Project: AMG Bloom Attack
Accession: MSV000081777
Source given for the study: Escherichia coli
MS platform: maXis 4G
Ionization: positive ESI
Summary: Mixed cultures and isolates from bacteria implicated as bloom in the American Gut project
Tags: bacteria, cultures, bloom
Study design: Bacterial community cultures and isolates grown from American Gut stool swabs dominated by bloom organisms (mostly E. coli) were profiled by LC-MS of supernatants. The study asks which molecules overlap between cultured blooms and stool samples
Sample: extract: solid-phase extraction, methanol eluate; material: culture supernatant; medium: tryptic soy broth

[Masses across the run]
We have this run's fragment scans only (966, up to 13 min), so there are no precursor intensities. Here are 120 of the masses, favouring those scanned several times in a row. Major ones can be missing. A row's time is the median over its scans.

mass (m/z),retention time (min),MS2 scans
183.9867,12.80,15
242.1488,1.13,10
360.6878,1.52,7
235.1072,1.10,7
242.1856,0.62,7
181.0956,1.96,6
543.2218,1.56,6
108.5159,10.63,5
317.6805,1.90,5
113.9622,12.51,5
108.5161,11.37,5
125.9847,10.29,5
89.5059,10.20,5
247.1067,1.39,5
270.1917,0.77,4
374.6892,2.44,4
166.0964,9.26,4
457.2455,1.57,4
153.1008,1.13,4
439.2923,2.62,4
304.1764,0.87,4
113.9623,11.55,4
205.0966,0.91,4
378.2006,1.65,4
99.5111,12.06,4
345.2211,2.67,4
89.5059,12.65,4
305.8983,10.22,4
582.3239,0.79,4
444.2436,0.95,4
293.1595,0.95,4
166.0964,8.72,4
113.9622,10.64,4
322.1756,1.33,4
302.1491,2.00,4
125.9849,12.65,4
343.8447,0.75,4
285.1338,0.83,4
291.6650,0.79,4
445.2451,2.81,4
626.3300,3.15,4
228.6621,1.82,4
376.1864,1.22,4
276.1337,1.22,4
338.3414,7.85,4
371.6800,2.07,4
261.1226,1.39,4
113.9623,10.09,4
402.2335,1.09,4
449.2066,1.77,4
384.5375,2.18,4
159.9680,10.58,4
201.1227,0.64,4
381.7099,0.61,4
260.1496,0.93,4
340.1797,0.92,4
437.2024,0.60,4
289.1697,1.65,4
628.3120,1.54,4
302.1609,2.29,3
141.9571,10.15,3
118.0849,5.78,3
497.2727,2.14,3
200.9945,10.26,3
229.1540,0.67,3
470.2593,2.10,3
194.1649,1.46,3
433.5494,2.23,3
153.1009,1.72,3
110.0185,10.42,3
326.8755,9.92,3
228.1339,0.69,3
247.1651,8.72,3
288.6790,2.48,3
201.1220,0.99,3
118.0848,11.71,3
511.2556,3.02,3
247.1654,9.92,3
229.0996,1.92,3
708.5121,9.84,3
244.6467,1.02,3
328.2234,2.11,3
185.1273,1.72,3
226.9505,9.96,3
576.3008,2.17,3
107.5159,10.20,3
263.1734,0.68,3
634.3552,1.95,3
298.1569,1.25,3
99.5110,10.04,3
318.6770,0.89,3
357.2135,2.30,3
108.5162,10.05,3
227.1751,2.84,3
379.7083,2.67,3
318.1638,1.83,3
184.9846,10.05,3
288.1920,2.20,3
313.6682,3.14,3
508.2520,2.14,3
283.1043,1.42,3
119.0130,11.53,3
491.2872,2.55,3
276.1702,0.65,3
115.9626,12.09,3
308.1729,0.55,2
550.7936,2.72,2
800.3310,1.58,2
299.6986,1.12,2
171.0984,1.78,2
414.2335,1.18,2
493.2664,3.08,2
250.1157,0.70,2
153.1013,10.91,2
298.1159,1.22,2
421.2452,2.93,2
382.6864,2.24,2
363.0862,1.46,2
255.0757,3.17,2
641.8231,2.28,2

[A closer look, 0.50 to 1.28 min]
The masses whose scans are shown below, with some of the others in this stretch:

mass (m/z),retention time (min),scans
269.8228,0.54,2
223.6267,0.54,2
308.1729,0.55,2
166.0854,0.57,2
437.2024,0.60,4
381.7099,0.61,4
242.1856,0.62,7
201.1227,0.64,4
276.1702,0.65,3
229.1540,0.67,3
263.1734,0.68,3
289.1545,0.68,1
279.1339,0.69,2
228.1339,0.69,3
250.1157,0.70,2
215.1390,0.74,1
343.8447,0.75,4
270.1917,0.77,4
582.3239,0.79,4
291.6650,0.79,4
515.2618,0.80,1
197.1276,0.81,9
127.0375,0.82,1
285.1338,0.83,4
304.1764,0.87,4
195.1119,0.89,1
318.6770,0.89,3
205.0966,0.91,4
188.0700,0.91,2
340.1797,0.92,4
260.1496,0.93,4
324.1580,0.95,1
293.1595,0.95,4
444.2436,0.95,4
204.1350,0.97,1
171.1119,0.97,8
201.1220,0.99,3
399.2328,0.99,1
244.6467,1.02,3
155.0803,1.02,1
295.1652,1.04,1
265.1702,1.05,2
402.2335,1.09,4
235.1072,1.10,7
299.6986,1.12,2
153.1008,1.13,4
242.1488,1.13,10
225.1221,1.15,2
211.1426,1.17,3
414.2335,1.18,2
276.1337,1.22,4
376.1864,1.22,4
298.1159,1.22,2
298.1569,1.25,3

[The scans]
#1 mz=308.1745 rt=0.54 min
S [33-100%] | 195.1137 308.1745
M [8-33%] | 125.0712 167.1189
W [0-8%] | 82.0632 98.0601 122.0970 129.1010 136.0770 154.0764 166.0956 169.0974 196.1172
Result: C14H22N5O3+; most likely C14H21N5O3 as [M+H]+. No structure assigned.
Assigned peaks:
98.0601 C5H8NO+
125.0712 C6H9N2O+
167.1189 C9H15N2O+
195.1137 C10H15N2O2+
308.1745 precursor

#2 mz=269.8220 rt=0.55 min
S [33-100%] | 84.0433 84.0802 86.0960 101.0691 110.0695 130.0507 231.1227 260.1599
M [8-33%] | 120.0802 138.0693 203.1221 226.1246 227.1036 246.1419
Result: No annotation.

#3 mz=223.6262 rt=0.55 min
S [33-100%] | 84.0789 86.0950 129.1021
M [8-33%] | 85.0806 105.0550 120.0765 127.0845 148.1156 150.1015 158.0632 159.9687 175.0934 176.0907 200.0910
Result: Not annotated.

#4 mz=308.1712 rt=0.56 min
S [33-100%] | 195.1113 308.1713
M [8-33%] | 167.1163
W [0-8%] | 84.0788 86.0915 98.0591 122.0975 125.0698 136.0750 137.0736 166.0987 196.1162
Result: C14H22N5O3+; most likely C14H21N5O3 as [M+H]+. No structure assigned.
Assigned peaks:
98.0591 C5H8NO+
125.0698 C6H9N2O+
195.1113 C10H15N2O2+
308.1713 precursor

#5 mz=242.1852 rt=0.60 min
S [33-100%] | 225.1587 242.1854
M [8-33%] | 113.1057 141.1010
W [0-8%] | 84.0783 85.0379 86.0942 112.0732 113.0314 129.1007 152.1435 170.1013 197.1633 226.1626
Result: C12H24N3O2+; most likely C12H23N3O2 as [M+H]+. No structure assigned.
Assigned peaks:
113.1057 C6H13N2+
141.1010 C7H13N2O+
152.1435 C10H18N+ (C2H6N2O2 lost)
197.1633 C11H21N2O+ (CH3NO lost)
225.1587 C12H21N2O2+ (NH3 lost)
242.1854 precursor
Possible structures for C12H23N3O2 [M+H]+ (probability):
3-(4-aminobutyl)-6-(2-methylpropyl)piperazine-2,5-dione, CC(C)CC1NC(=O)C(CCCCN)NC1=O 40%
3-(4-aminobutyl)-6-[(2S)-butan-2-yl]piperazine-2,5-dione, CCC(C)C1NC(=O)C(CCCCN)NC1=O (in silico) 10%
other 50%

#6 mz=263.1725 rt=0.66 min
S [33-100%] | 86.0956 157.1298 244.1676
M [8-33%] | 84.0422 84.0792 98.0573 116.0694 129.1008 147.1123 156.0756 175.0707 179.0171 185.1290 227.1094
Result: Small ions: 116.0694 C5H10NO2+, 86.0956 C5H12N+, 84.0792 C5H10N+. Commonly read as 86.0956 (leucine or isoleucine immonium), though other structures fit.

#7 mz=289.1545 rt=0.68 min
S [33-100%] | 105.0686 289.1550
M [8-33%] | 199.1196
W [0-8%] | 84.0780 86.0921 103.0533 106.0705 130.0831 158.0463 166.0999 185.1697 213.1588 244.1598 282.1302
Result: Ion formula C16H21N2O3+; adduct and structure open.
Assigned peaks:
103.0533 C8H7+
105.0686 C8H9+
289.1550 precursor

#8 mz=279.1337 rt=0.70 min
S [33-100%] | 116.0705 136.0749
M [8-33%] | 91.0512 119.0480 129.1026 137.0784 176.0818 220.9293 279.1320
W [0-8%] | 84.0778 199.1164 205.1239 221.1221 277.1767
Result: Tentatively tyrosyl-proline, NC(Cc1ccc(O)cc1)C(=O)N1CCCC1C(=O)O or a related isomer (C14H18N2O4, [M+H]+). Class: Carboxylic acids and derivatives.
Assigned peaks:
91.0512 C2H7N2O2+
116.0705 C5H10NO2+
119.0480 C8H7O+
129.1026 C6H13N2O+
136.0749 C8H10NO+
205.1239 C13H17O2+ (CH2N2O2 lost)
279.1320 precursor
Possible structures for C14H18N2O4 [M+H]+ (probability):
tyrosyl-proline, NC(Cc1ccc(O)cc1)C(=O)N1CCCC1C(=O)O 43%
other 57%

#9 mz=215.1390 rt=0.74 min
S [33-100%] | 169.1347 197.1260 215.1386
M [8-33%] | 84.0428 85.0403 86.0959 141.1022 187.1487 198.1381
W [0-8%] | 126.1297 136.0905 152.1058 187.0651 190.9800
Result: C10H19N2O3+; most likely C10H18N2O3 as [M+H]+. No structure assigned.
Assigned peaks:
84.0428 C4H6NO+
85.0403 C3H5N2O+
86.0959 C5H12N+
141.1022 C7H13N2O+ (C3H6O2 lost)
152.1058 C9H14NO+ (CH5NO2 lost)
169.1347 C9H17N2O+ (CH2O2 lost)
197.1260 C10H17N2O2+ (H2O lost)
215.1386 precursor

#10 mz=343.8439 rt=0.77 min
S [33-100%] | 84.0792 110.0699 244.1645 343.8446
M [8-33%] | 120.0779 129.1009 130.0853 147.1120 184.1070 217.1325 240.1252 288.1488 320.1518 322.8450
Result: Small ions: 84.0792 C5H10N+. Commonly read as 84.0792 (lysine or pipecolate immonium), though other structures fit.

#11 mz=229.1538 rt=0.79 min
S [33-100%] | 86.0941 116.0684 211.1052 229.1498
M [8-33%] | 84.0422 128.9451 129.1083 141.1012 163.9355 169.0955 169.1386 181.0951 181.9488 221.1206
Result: Unassigned.

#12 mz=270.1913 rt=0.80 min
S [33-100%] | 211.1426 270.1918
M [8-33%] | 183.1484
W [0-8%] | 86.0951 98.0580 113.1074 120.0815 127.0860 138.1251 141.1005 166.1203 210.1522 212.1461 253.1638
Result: Tentatively cyclo(L-Leu-Arg), CC(C)CC1NC(=O)C(CCCNC(=N)N)NC1=O or a related isomer (C12H23N5O2, [M+H]+).
Assigned peaks:
183.1484 C10H19N2O+ (C2H5N3O lost)
211.1426 C11H19N2O2+ (CH5N3 lost)
253.1638 C12H21N4O2+ (NH3 lost)
270.1918 precursor

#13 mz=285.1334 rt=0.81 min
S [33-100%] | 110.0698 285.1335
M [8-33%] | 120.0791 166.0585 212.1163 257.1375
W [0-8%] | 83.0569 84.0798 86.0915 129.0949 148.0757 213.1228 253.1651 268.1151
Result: Tentatively CYCLO(-HIS-PHE), O=C1NC(Cc2cnc[nH]2)C(=O)NC1Cc1ccccc1 or a related isomer (C15H16N4O2, [M+H]+).
Assigned peaks:
110.0698 C5H8N3+
120.0791 C8H10N+
212.1163 C13H14N3+ (C2H3NO2 lost)
257.1375 C14H17N4O+ (CO lost)
285.1335 precursor

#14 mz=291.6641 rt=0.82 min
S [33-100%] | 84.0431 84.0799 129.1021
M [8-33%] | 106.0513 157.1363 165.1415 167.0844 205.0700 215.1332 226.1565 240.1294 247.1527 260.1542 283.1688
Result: Small ions: 84.0799 C5H10N+. Commonly read as 84.0799 (lysine or pipecolate immonium), though other structures fit.

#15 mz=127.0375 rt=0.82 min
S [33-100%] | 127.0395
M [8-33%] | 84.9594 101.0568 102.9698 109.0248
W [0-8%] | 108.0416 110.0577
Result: Likely inorganic or metal-containing ion. A better scan would help confirm this.

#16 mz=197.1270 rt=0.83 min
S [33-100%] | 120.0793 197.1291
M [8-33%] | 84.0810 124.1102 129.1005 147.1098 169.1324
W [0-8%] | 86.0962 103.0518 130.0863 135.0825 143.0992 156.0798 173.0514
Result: Best ion formula, uncertain: C10H17N2O2+. A better scan would help confirm this.
Assigned peaks:
84.0810 C5H10N+
86.0962 C5H12N+
120.0793 C8H10N+ (C2H7NO2 lost)
124.1102 C8H14N+ (C2H3NO2 lost)
129.1005 C6H13N2O+ (C4H4O lost)
130.0863 C6H12NO2+ (C4H5N lost)
169.1324 C9H17N2O+ (CO lost)
197.1291 precursor

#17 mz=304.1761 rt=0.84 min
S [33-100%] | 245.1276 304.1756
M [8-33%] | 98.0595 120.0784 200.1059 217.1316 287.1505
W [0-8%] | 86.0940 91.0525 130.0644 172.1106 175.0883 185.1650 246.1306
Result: [M+H]+ of C15H21N5O2; probably N=C(N)NCCCC1NC(=O)C(Cc2ccccc2)NC1=O or a near isomer.
Assigned peaks:
91.0525 C7H7+
98.0595 C5H8NO+
130.0644 C9H8N+
172.1106 C12H14N+
200.1059 C13H14NO+
245.1276 C14H17N2O2+ (CH5N3 lost)
287.1505 C15H19N4O2+ (NH3 lost)
304.1756 precursor

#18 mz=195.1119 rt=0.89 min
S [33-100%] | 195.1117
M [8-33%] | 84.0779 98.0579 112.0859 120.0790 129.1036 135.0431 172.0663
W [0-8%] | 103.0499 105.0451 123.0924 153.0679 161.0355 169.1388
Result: Ion formula C10H15N2O2+; adduct and structure open. A better scan would help confirm this.

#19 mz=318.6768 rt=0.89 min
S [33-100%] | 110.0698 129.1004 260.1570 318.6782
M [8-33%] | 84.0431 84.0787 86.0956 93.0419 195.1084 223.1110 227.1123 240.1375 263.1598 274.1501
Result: Small ions: 86.0956 C5H12N+. Commonly read as 86.0956 (leucine or isoleucine immonium), though other structures fit.

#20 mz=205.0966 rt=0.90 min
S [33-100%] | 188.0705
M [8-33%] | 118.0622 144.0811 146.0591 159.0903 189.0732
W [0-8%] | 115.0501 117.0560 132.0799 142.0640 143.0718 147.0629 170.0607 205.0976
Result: [M+H]+ of Tryptophan (C11H12N2O2); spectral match. NC(Cc1c[nH]c2ccccc12)C(=O)O The isomer O=C(O)CNCc1c[nH]c2ccccc12 fits about as well.
Assigned peaks:
115.0501 C4H7N2O2+ (C7H6 lost)
132.0799 C9H10N+ (C2H3NO2 lost)
142.0640 C10H8N+ (CH5NO2 lost)
144.0811 C10H10N+ (CH3NO2 lost)
146.0591 C9H8NO+ (C2H5NO lost)
159.0903 C10H11N2+ (CH2O2 lost)
170.0607 C11H8NO+ (H2O + NH3 lost)
188.0705 C11H10NO2+ (NH3 lost)
205.0976 precursor

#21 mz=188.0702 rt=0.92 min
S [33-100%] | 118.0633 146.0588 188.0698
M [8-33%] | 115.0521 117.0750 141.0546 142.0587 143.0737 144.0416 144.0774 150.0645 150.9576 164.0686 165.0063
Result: Appears at about the same time as scan 20, and the two masses fit one molecule, C11H12N2O2, as [M+H]+ there and [M+H-NH3]+ here. That would make the ion C11H10NO2+.

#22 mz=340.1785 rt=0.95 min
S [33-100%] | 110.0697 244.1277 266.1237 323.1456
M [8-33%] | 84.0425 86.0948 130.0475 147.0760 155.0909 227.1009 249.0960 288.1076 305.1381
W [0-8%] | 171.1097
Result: Best ion formula, uncertain: C18H22N5O2+. A better scan would help confirm this. Some main peaks are unassigned, so the spectrum may be mixed.

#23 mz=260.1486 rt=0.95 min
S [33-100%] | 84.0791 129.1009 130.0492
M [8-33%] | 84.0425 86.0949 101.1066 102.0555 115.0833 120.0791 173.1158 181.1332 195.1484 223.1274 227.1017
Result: Best ion formula, uncertain: C12H22NO5+. This spectrum alone may not be enough to confirm it.
Assigned peaks:
84.0791 C5H10N+
86.0949 C5H12N+
102.0555 C4H8NO2+
120.0791 C8H10N+
130.0492 C5H8NO3+
173.1158 C9H17O3+ (C3H5NO2 lost)

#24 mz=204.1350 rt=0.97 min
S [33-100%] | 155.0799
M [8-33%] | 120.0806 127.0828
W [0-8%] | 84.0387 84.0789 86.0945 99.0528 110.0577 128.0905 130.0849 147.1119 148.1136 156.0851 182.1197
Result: Best ion formula, uncertain: C8H18N3O3+. This spectrum alone may not be enough to confirm it.
Assigned peaks:
84.0789 C5H10N+
130.0849 C6H12NO2+ (C2H6N2O lost)
155.0799 C7H11N2O2+
Possible structures for C8H17N3O3 [M+H]+ (probability):
GK dipeptide, NCCCCC(NC(=O)CN)C(=O)O 20%
other 80%

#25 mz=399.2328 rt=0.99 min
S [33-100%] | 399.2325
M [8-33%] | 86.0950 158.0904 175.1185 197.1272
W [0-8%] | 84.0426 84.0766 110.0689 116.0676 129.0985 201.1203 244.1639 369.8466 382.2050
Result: Tentatively Pyroglutamylisoleucylarginine, CCC(C)C(NC(=O)C1CCC(=O)N1)C(=O)NC(CCCN=C(N)N)C(=O)O or a related isomer (C17H30N6O5, [M+H]+). A better scan would help confirm this.
Assigned peaks:
86.0950 C5H12N+
175.1185 C6H15N4O2+
197.1272 C10H17N2O2+
244.1639 C11H22N3O3+
382.2050 C17H28N5O5+ (NH3 lost)
399.2325 precursor

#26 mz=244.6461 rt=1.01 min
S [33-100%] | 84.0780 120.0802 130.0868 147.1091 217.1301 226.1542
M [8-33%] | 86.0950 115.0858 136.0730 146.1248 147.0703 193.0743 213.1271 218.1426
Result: No confident match or formula.

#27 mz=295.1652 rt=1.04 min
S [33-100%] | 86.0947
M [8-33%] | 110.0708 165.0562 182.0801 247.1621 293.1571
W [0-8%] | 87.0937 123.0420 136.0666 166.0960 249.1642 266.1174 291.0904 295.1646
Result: Tentatively H-Leu-Tyr-OH, CC(C)CC(N)C(=O)NC(Cc1ccc(O)cc1)C(=O)O or a related isomer (C15H22N2O4, [M+H]+).
Assigned peaks:
86.0947 C5H12N+
182.0801 C9H12NO3+
295.1646 precursor
Possible structures for C15H22N2O4 [M+H]+ (probability):
H-Leu-Tyr-OH, CC(C)CC(N)C(=O)NC(Cc1ccc(O)cc1)C(=O)O 31%
Ile-Tyr, CCC(C)C(N)C(=O)NC(Cc1ccc(O)cc1)C(=O)O 22%
other 47%

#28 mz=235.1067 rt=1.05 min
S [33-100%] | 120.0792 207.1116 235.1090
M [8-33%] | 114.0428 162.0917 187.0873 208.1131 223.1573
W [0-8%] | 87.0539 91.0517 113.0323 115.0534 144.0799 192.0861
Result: [M+H]+ of C12H14N2O3; probably CYCLO(-PHE-SER), O=C1NC(Cc2ccccc2)C(=O)NC1CO or a near isomer.
Assigned peaks:
87.0539 C3H7N2O+
115.0534 C9H7+
120.0792 C8H10N+
144.0799 C10H10N+ (C2H5NO3 lost)
162.0917 C10H12NO+ (C2H3NO2 lost)
187.0873 C11H11N2O+ (CH4O2 lost)
207.1116 C11H15N2O2+ (CO lost)
235.1090 precursor

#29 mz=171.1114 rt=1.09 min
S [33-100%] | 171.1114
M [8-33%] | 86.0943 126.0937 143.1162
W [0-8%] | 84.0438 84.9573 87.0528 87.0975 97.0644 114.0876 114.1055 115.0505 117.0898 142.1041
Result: Ion formula C8H15N2O2+; adduct and structure open. A better scan would help confirm this.

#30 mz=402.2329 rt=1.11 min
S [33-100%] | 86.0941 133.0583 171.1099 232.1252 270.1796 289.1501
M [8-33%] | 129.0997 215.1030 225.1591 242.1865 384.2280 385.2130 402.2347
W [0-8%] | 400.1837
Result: C17H32N5O6+; most likely C17H31N5O6 as [M+H]+. No structure assigned.
Assigned peaks:
215.1030 C9H15N2O4+
225.1591 C12H21N2O2+
242.1865 C12H24N3O2+
270.1796 C13H24N3O3+
289.1501 C11H21N4O5+
402.2347 precursor

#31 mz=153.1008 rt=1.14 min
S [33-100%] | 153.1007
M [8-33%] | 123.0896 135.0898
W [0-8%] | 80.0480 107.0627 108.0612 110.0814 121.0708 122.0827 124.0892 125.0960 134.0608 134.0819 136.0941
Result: C8H13N2O+; most likely C8H12N2O as [M+H]+. No structure assigned. Class: Diazines. A better scan would help confirm this.
Assigned peaks:
80.0480 C5H6N+ (C3H7NO lost)
135.0898 C8H11N2+ (H2O lost)
153.1007 precursor
Possible structures for C8H12N2O [M+H]+ (probability):
2-(3,6-dimethylpyrazin-2-yl)ethanol, Cc1cnc(C)c(CCO)n1 18%
Cc1cnc(CCO)c(C)n1 (in silico) 5%
2-(5,6-dimethylpyrazin-2-yl)ethanol, Cc1ncc(CCO)nc1C 3%
other 74%

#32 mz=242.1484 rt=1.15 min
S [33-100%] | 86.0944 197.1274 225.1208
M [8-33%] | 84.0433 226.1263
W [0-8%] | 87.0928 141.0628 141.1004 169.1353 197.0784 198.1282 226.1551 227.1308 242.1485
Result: Tentatively CC(C)CC1NC(=O)C(CCC(N)=O)NC1=O or a related isomer (C11H19N3O3, [M+H]+). Class: Carboxylic acids and derivatives.
Assigned peaks:
84.0433 C4H6NO+
141.1004 C7H13N2O+
197.1274 C10H17N2O2+ (CH3NO lost)
225.1208 C11H17N2O3+ (NH3 lost)
242.1485 precursor

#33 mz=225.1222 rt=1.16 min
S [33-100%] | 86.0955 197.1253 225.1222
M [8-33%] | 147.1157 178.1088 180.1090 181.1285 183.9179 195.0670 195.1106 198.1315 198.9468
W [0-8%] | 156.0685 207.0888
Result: Comes out with scan 32, and together they fit one molecule, C11H19N3O3, as [M+H]+ there and [M+H-NH3]+ here. The ion is then C11H17N2O3+.
Assigned peaks:
86.0955 C5H12N+
195.1106 C10H15N2O2+ (CH2O lost)
225.1222 precursor
Possible structures for C11H18N2O4 [M+H-H2O]+ (probability):
Pyroglutamylleucine, CC(C)CC(NC(=O)C1CCC(=O)N1)C(=O)O 10%
other 90%

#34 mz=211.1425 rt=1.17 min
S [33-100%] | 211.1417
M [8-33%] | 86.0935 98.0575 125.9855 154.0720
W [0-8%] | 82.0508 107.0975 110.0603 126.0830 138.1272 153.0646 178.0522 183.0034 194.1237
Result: Tentatively Cyclo(proline-leucine), CC(C)CC1NC(=O)C2CCCN2C1=O or a related isomer (C11H18N2O2, [M+H]+).

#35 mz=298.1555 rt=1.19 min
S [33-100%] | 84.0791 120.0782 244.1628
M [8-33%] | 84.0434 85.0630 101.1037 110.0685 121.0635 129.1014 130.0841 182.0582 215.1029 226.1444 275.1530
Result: Small ions: 84.0791 C5H10N+. Commonly read as 84.0791 (lysine or pipecolate immonium), though other structures fit.

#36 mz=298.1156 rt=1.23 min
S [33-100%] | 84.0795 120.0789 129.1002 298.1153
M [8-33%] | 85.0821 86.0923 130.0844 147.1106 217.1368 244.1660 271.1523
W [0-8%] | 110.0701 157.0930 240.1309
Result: Ion formula C14H17N3NaO3+; adduct and structure open. Another ion of the same compound would help confirm this.

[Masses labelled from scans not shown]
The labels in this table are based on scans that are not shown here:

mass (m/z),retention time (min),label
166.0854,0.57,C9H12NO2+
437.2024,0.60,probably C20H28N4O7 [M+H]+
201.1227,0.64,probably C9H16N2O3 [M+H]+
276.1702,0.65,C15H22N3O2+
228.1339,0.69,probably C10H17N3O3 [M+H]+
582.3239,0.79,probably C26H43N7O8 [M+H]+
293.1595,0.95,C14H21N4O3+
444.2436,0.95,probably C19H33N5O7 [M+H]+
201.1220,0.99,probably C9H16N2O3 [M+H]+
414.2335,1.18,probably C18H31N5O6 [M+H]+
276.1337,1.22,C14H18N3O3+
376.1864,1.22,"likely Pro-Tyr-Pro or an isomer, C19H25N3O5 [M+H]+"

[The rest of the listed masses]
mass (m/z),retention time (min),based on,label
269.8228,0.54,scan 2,unknown
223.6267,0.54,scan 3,unknown
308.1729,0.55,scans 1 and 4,probably C14H21N5O3 [M+H]+
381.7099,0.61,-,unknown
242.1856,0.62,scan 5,probably C12H23N3O2 [M+H]+
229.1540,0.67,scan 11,unknown
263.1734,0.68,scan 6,unknown
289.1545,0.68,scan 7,C16H21N2O3+
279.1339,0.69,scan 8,"tentatively tyrosyl-proline or an isomer, C14H18N2O4 [M+H]+"
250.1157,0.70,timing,probably [M+Na]+ of the molecule that gives 228.1339 (C10H17N3O3)
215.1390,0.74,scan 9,probably C10H18N2O3 [M+H]+
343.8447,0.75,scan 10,unknown
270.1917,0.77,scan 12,"tentatively cyclo(L-Leu-Arg) or an isomer, C12H23N5O2 [M+H]+"
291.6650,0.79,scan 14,unknown
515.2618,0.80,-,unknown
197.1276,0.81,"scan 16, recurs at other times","tentatively C10H17N2O2+ (perhaps background, or a peak's tail)"
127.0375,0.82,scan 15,probably an inorganic or metal-containing ion
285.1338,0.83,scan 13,"tentatively CYCLO(-HIS-PHE) or an isomer, C15H16N4O2 [M+H]+"
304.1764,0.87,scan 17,"likely N=C(N)NCCCC1NC(=O)C(Cc2ccccc2)NC1=O or an isomer, C15H21N5O2 [M+H]+"
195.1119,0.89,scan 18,probably C10H15N2O2+
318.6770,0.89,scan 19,unknown
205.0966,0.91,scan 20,"putatively Tryptophan or an isomer, C11H12N2O2 [M+H]+"
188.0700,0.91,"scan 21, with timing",probably [M+H-NH3]+ of the molecule that gives 205.0966 (putatively Tryptophan or an isomer)
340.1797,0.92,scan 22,tentatively C18H22N5O2+ (the spectrum may be mixed)
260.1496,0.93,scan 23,tentatively C12H22NO5+
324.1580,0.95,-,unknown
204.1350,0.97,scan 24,tentatively C8H18N3O3+
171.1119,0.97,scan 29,probably C8H15N2O2+
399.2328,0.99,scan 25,"tentatively Pyroglutamylisoleucylarginine or an isomer, C17H30N6O5 [M+H]+"
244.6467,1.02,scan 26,unknown
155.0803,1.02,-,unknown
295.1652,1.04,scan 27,"tentatively H-Leu-Tyr-OH or an isomer, C15H22N2O4 [M+H]+"
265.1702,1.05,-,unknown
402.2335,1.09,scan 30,probably C17H31N5O6 [M+H]+
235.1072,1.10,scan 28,"likely CYCLO(-PHE-SER) or an isomer, C12H14N2O3 [M+H]+"
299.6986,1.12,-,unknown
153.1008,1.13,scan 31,probably C8H12N2O [M+H]+
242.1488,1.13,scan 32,"tentatively CC(C)CC1NC(=O)C(CCC(N)=O)NC1=O or an isomer, C11H19N3O3 [M+H]+"
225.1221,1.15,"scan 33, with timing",probably [M+H-NH3]+ of the molecule that gives 242.1488 (tentatively CC(C)CC1NC(=O)C(CCC(N)=O)NC1=O or an isomer)
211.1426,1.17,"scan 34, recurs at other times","tentatively Cyclo(proline-leucine) or an isomer, C11H18N2O2 [M+H]+ (perhaps background, or a peak's tail)"
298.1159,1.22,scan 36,probably C14H17N3NaO3+
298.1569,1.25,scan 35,unknown

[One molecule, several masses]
- At 0.69 min, 2 masses probably come from one molecule, C10H17N3O3: 228.1339 [M+H]+ and 250.1157 [M+Na]+.
- At 0.91 min, 2 masses probably come from one molecule, putatively Tryptophan or an isomer (C11H12N2O2): 205.0966 [M+H]+ and 188.0700 [M+H-NH3]+.
- At 1.13 min, 2 masses probably come from one molecule, tentatively CC(C)CC1NC(=O)C(CCC(N)=O)NC1=O or an isomer (C11H19N3O3): 242.1488 [M+H]+ and 225.1221 [M+H-NH3]+.